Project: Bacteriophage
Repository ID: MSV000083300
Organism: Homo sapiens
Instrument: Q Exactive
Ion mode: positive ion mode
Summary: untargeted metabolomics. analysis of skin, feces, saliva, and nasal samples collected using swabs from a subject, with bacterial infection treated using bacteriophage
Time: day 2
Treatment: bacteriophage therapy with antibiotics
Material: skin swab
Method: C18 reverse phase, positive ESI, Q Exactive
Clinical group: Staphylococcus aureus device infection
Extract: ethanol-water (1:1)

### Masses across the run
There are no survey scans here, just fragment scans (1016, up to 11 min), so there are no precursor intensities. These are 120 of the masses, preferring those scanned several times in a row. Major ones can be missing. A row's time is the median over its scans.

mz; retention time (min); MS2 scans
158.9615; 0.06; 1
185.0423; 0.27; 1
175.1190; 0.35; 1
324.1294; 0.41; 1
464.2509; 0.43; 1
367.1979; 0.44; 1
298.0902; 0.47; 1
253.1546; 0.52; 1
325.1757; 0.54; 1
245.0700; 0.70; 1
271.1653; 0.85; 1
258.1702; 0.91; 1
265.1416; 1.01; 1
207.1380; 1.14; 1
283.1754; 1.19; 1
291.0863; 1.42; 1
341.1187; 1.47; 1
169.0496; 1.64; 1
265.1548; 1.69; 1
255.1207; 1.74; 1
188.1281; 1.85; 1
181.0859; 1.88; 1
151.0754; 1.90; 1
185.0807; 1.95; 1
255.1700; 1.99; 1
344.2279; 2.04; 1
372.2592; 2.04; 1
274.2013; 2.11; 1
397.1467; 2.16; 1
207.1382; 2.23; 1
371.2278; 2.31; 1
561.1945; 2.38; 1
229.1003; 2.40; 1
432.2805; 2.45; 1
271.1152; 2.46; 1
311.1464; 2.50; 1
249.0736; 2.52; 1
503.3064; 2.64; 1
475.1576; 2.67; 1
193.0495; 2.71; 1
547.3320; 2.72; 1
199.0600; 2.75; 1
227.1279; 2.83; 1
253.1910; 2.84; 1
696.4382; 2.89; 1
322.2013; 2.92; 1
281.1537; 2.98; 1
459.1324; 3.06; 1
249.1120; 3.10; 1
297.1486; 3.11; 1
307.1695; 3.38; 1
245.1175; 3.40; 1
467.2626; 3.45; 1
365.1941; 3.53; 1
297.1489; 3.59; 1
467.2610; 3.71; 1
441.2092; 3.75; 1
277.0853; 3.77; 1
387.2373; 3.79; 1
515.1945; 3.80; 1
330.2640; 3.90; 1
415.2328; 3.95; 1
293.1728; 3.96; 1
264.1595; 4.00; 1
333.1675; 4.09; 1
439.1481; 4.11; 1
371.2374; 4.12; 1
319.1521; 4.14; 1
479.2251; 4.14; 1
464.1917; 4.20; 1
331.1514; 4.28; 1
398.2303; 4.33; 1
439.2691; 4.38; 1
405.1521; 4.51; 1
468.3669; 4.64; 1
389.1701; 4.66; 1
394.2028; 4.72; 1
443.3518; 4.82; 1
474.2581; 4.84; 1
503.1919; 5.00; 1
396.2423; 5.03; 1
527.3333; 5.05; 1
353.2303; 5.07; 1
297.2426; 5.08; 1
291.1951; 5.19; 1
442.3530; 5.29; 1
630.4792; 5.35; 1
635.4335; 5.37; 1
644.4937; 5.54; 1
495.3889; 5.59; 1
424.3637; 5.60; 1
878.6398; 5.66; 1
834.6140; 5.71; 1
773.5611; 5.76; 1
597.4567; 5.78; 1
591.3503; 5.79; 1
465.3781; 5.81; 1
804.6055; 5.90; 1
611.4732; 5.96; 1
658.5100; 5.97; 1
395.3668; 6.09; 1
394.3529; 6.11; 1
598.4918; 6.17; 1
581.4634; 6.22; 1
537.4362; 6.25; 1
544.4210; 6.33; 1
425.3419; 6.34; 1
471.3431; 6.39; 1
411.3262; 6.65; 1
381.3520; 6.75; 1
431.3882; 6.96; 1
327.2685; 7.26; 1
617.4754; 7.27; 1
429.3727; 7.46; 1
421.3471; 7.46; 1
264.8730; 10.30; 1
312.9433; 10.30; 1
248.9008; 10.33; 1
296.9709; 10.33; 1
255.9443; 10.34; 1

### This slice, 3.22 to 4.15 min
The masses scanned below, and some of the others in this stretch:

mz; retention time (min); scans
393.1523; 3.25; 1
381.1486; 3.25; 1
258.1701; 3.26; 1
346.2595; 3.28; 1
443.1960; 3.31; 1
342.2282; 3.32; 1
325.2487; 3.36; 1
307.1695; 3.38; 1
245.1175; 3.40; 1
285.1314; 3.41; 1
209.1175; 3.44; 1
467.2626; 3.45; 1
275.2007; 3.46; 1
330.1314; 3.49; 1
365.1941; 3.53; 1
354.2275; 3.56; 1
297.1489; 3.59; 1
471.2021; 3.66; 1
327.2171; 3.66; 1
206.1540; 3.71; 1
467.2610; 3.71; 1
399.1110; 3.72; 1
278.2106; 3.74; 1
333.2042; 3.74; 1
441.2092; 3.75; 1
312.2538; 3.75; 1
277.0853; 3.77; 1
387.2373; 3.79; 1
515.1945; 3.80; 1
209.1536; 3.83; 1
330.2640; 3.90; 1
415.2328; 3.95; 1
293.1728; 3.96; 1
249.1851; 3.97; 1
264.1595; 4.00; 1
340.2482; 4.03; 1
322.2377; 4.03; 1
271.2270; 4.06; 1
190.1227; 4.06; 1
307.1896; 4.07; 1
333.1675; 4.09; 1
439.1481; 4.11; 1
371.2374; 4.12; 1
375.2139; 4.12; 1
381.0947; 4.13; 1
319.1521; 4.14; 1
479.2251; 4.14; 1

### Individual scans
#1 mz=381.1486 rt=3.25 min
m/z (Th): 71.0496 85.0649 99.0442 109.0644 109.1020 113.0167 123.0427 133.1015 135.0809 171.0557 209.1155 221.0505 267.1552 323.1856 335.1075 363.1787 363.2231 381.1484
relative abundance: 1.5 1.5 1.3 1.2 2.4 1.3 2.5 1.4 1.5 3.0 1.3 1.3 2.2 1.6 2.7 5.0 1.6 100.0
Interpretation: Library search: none. No confident formula. Precursor loses C2H6O to 335.1075. Small ions: 135.0809 C9H11O+, 133.1015 C10H13+, 99.0442 C5H7O2+, 85.0649 C5H9O+, 71.0496 C4H7O+.

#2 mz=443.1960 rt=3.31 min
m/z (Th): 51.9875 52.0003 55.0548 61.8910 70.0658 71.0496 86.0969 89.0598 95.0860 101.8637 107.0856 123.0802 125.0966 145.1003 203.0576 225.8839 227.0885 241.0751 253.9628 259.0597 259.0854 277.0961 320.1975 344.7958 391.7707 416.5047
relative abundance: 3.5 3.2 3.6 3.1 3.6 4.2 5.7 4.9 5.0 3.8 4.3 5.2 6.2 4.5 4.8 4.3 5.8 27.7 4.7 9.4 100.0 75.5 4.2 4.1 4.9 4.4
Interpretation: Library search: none. Candidate ion formulas, none certain: C19H31N4O6S+ 0.16. Small ions: 125.0966 C8H13O+, 123.0802 C8H11O+, 95.0860 C7H11+, 86.0969 C5H12N+.

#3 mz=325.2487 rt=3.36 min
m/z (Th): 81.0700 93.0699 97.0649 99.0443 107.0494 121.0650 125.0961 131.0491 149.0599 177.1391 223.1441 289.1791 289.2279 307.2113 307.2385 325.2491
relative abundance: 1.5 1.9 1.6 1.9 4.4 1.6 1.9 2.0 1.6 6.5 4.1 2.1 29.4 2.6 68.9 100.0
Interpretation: Assigned ions: 307.2385 C18H31N2O2+, 289.2279 C18H29N2O+, 223.1441 C12H19N2O2+, 177.1391 C11H17N2+, 107.0494 C7H7O+. C18H33N2O3+; most likely C18H32N2O3 as [M+H]+. No structure assigned.

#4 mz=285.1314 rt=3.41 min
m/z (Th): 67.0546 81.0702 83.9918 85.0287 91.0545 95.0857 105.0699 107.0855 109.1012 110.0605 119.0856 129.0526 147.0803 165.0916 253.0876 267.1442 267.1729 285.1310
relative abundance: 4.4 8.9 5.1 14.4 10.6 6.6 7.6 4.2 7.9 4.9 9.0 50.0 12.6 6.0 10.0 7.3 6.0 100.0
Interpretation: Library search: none. No confident formula. Small ions: 119.0856 C9H11+, 109.1012 C8H13+, 91.0545 C7H7+, 85.0287 C4H5O2+, 81.0702 C6H9+. Often a marker: 91.0545 (benzyl or tropylium); isomers are possible.

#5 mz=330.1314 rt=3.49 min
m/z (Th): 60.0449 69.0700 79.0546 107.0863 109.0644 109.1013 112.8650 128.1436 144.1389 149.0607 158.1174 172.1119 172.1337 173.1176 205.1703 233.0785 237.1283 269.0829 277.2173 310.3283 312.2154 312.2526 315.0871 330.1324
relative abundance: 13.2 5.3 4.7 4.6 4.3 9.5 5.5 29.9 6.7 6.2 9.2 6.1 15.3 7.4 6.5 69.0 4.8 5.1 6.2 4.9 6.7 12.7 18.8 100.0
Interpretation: Tentative composition C16H21NNaO5+. This ion alone may not settle the call.

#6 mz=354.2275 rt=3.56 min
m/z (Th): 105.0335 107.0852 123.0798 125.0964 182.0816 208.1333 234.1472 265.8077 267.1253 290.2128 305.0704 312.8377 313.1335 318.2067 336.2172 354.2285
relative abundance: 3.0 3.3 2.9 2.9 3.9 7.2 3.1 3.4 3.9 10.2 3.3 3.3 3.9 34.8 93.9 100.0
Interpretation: Assigned product ions: 336.2172 C19H30NO4+, 318.2067 C19H28NO3+, 208.1333 C12H18NO2+. C19H32NO5+; most likely C19H31NO5 as [M+H]+. No structure assigned.

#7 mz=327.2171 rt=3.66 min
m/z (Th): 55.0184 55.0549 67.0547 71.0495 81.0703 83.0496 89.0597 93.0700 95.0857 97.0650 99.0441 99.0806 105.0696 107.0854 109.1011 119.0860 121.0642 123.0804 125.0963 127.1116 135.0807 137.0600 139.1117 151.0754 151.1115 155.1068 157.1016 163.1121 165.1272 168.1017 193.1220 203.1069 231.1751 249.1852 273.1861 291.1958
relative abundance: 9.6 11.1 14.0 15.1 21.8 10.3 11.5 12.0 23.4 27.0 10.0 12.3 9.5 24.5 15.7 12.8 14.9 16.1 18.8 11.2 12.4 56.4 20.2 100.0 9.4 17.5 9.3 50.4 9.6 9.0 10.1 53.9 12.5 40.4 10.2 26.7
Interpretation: Assigned product ions: 163.1121 C11H15O+, 151.0754 C9H11O2+, 137.0600 C8H9O2+. Composition C18H31O5+; not identified further.
Structure candidates for C18H30O5 [M+H]+, most likely first: CC1CCC2C(C)C(CCCO)OC3OC4(C)CCC1C32OO4: 14% | something else: 86%

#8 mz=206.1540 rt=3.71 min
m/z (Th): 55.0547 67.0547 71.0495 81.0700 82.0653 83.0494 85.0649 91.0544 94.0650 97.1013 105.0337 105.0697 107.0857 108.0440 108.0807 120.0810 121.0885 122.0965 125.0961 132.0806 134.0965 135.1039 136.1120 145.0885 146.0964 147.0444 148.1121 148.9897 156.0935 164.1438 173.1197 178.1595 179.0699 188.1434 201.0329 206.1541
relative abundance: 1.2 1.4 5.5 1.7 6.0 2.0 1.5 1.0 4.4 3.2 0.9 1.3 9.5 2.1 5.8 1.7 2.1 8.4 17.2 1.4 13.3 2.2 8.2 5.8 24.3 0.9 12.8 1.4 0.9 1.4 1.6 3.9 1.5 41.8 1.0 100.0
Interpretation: Assigned ions: 188.1434 C13H18N+, 148.1121 C10H14N+, 146.0964 C10H12N+, 134.0965 C9H12N+, 125.0961 C8H13O+, 107.0857 C8H11+. Composition C13H20NO+; not identified further.

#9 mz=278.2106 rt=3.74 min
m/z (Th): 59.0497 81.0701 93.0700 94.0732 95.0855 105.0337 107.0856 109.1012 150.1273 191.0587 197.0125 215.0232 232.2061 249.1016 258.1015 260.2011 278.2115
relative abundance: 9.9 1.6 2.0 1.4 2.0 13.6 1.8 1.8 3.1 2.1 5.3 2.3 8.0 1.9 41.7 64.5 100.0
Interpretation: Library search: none. No confident formula. Precursor loses H2O to 260.2011, CH2O2 to 232.2061. Small ions: 59.0497 C3H7O+.

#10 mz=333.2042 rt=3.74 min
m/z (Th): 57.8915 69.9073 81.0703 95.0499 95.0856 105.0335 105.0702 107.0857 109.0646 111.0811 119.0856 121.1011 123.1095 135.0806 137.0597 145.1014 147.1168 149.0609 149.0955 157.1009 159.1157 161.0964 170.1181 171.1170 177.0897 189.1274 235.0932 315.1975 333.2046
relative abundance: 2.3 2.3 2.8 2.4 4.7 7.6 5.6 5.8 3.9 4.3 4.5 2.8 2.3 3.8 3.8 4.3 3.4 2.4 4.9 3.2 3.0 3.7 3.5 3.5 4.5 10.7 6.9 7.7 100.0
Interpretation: Composition C18H30NaO4+; not identified further. This ion alone may not settle the call.

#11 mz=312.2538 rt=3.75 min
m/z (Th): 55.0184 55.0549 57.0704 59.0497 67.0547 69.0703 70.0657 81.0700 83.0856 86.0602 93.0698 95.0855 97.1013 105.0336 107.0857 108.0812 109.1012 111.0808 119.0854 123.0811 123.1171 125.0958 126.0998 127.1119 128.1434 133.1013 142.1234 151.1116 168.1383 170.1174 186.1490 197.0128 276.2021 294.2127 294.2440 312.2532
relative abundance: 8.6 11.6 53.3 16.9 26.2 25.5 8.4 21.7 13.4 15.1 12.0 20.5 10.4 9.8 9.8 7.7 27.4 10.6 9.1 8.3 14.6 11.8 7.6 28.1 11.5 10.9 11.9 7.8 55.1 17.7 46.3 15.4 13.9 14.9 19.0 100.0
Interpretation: Peaks explained: 186.1490 C10H20NO2+, 168.1383 C10H18NO+, 127.1119 C8H15O+, 57.0704 C4H9+. Composition C18H34NO3+; not identified further.

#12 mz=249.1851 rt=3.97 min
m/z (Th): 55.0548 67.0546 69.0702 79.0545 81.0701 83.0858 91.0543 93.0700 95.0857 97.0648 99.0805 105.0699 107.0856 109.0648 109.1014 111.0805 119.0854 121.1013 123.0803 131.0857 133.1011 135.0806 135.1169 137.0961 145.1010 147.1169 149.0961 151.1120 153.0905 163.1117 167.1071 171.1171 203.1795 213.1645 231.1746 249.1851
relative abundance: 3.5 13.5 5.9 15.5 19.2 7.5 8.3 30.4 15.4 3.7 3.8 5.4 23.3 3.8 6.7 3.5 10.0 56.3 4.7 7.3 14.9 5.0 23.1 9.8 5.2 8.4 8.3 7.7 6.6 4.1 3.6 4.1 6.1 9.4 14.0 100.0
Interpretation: Peaks explained: 121.1013 C9H13+, 93.0700 C7H9+. Composition C16H25O2+; not identified further.

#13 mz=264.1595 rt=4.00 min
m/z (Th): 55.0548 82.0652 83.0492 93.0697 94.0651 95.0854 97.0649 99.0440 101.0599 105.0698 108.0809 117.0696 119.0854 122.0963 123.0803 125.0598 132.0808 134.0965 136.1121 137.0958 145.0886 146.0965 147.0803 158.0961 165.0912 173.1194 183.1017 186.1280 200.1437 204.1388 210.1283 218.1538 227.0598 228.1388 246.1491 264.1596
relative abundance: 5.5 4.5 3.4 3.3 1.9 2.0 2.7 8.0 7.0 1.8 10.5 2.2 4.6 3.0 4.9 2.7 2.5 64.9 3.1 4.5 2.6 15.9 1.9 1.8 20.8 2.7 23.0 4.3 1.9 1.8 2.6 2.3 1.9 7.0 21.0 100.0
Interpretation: Assigned ions: 246.1491 C15H20NO2+, 183.1017 C10H15O3+, 165.0912 C10H13O2+, 134.0965 C9H12N+. Composition C15H22NO3+; not identified further.

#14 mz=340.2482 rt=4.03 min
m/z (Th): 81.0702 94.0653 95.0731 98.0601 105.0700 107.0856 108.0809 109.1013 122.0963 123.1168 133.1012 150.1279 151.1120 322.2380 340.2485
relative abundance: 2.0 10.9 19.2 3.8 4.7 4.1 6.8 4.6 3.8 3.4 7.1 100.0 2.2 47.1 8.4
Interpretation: Fragment formulas: 322.2380 C19H32NO3+, 150.1279 C10H16N+, 94.0653 C6H8N+. C19H34NO4+; most likely C19H33NO4 as [M+H]+. No structure assigned.

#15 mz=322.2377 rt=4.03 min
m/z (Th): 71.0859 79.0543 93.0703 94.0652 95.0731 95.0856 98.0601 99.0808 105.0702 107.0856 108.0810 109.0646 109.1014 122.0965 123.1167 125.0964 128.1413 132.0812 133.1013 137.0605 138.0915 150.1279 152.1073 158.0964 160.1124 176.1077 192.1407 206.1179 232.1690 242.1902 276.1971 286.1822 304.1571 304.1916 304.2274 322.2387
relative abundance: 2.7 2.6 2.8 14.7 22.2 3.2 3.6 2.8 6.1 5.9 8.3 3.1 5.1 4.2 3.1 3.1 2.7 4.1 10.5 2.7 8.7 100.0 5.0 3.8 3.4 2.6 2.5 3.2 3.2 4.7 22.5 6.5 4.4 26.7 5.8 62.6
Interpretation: Comes out with scan 14, and the two masses fit one molecule, C19H33NO4, as [M+H]+ there and [M+H-H2O]+ here. So this ion is probably C19H32NO3+.

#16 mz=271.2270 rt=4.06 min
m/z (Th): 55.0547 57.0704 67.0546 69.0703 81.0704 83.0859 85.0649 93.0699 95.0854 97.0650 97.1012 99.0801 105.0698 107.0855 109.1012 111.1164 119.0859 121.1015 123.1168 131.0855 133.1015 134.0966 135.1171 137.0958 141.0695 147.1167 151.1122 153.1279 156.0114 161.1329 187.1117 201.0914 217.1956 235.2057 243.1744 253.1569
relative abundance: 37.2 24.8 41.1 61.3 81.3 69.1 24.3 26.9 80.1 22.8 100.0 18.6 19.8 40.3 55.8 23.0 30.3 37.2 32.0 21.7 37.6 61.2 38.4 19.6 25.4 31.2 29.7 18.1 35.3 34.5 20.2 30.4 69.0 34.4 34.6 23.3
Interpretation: Peaks explained: 217.1956 C16H25+, 97.1012 C7H13+, 95.0854 C7H11+, 83.0859 C6H11+, 81.0704 C6H9+, 69.0703 C5H9+. C16H31O3+; most likely C16H30O3 as [M+H]+. No structure assigned.

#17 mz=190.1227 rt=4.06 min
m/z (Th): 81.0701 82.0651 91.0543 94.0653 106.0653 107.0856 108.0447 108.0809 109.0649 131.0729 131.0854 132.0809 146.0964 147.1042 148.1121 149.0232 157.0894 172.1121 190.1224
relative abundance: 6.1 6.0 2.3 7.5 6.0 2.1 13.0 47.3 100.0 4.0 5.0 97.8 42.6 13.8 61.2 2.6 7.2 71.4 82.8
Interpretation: Fragment formulas: 172.1121 C12H14N+, 132.0809 C9H10N+, 109.0649 C7H9O+. C12H16NO+; most likely C12H15NO as [M+H]+. No structure assigned.

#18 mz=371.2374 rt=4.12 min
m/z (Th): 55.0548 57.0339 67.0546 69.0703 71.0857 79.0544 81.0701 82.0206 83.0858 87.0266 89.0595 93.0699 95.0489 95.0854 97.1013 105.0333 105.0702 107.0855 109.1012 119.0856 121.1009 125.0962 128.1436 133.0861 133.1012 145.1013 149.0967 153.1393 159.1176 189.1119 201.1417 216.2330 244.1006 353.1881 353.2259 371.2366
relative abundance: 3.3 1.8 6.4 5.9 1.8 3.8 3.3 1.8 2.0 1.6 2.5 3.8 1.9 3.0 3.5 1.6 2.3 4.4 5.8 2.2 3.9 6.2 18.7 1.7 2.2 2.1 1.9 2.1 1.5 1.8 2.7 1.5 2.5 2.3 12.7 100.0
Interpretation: Fragment formulas: 353.2259 C19H33N2O2S+, 128.1436 C8H18N+. Tentative composition C19H35N2O3S+.

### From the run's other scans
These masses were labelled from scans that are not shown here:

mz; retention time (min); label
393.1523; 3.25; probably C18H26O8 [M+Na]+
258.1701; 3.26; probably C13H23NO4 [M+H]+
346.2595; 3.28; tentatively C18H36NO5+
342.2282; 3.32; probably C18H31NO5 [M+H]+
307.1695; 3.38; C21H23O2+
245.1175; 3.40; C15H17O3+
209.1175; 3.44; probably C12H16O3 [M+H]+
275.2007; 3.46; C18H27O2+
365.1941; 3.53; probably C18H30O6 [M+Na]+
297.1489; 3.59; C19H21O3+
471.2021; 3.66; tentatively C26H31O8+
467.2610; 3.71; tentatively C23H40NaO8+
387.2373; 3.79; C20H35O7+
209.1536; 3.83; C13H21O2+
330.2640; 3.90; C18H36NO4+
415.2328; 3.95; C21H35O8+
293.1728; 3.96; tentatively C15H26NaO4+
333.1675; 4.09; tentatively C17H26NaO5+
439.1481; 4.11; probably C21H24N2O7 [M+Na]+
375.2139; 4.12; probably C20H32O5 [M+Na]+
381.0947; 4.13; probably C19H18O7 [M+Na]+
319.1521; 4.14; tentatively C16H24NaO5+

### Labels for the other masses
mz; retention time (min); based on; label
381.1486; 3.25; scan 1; unknown
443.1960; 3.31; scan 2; unknown
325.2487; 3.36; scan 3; probably C18H32N2O3 [M+H]+
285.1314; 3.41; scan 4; unknown
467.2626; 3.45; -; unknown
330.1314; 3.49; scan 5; tentatively C16H21NNaO5+
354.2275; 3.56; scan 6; probably C19H31NO5 [M+H]+
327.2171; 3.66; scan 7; C18H31O5+
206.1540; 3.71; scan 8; C13H20NO+
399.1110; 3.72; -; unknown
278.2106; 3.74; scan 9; unknown
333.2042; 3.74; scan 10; probably C18H30NaO4+
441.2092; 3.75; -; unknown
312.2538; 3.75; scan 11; C18H34NO3+
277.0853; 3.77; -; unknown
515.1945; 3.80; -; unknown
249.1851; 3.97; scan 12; C16H25O2+
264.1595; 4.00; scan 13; C15H22NO3+
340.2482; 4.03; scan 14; probably C19H33NO4 [M+H]+
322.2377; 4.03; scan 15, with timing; probably [M+H-H2O]+ of the molecule that gives 340.2482 (C19H33NO4)
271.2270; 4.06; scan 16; probably C16H30O3 [M+H]+
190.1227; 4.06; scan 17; probably C12H15NO [M+H]+
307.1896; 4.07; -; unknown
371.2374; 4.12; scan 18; tentatively C19H35N2O3S+
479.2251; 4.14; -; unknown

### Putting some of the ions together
- At 4.03 min, 2 masses probably come from one molecule, C19H33NO4: 340.2482 [M+H]+ and 322.2377 [M+H-H2O]+.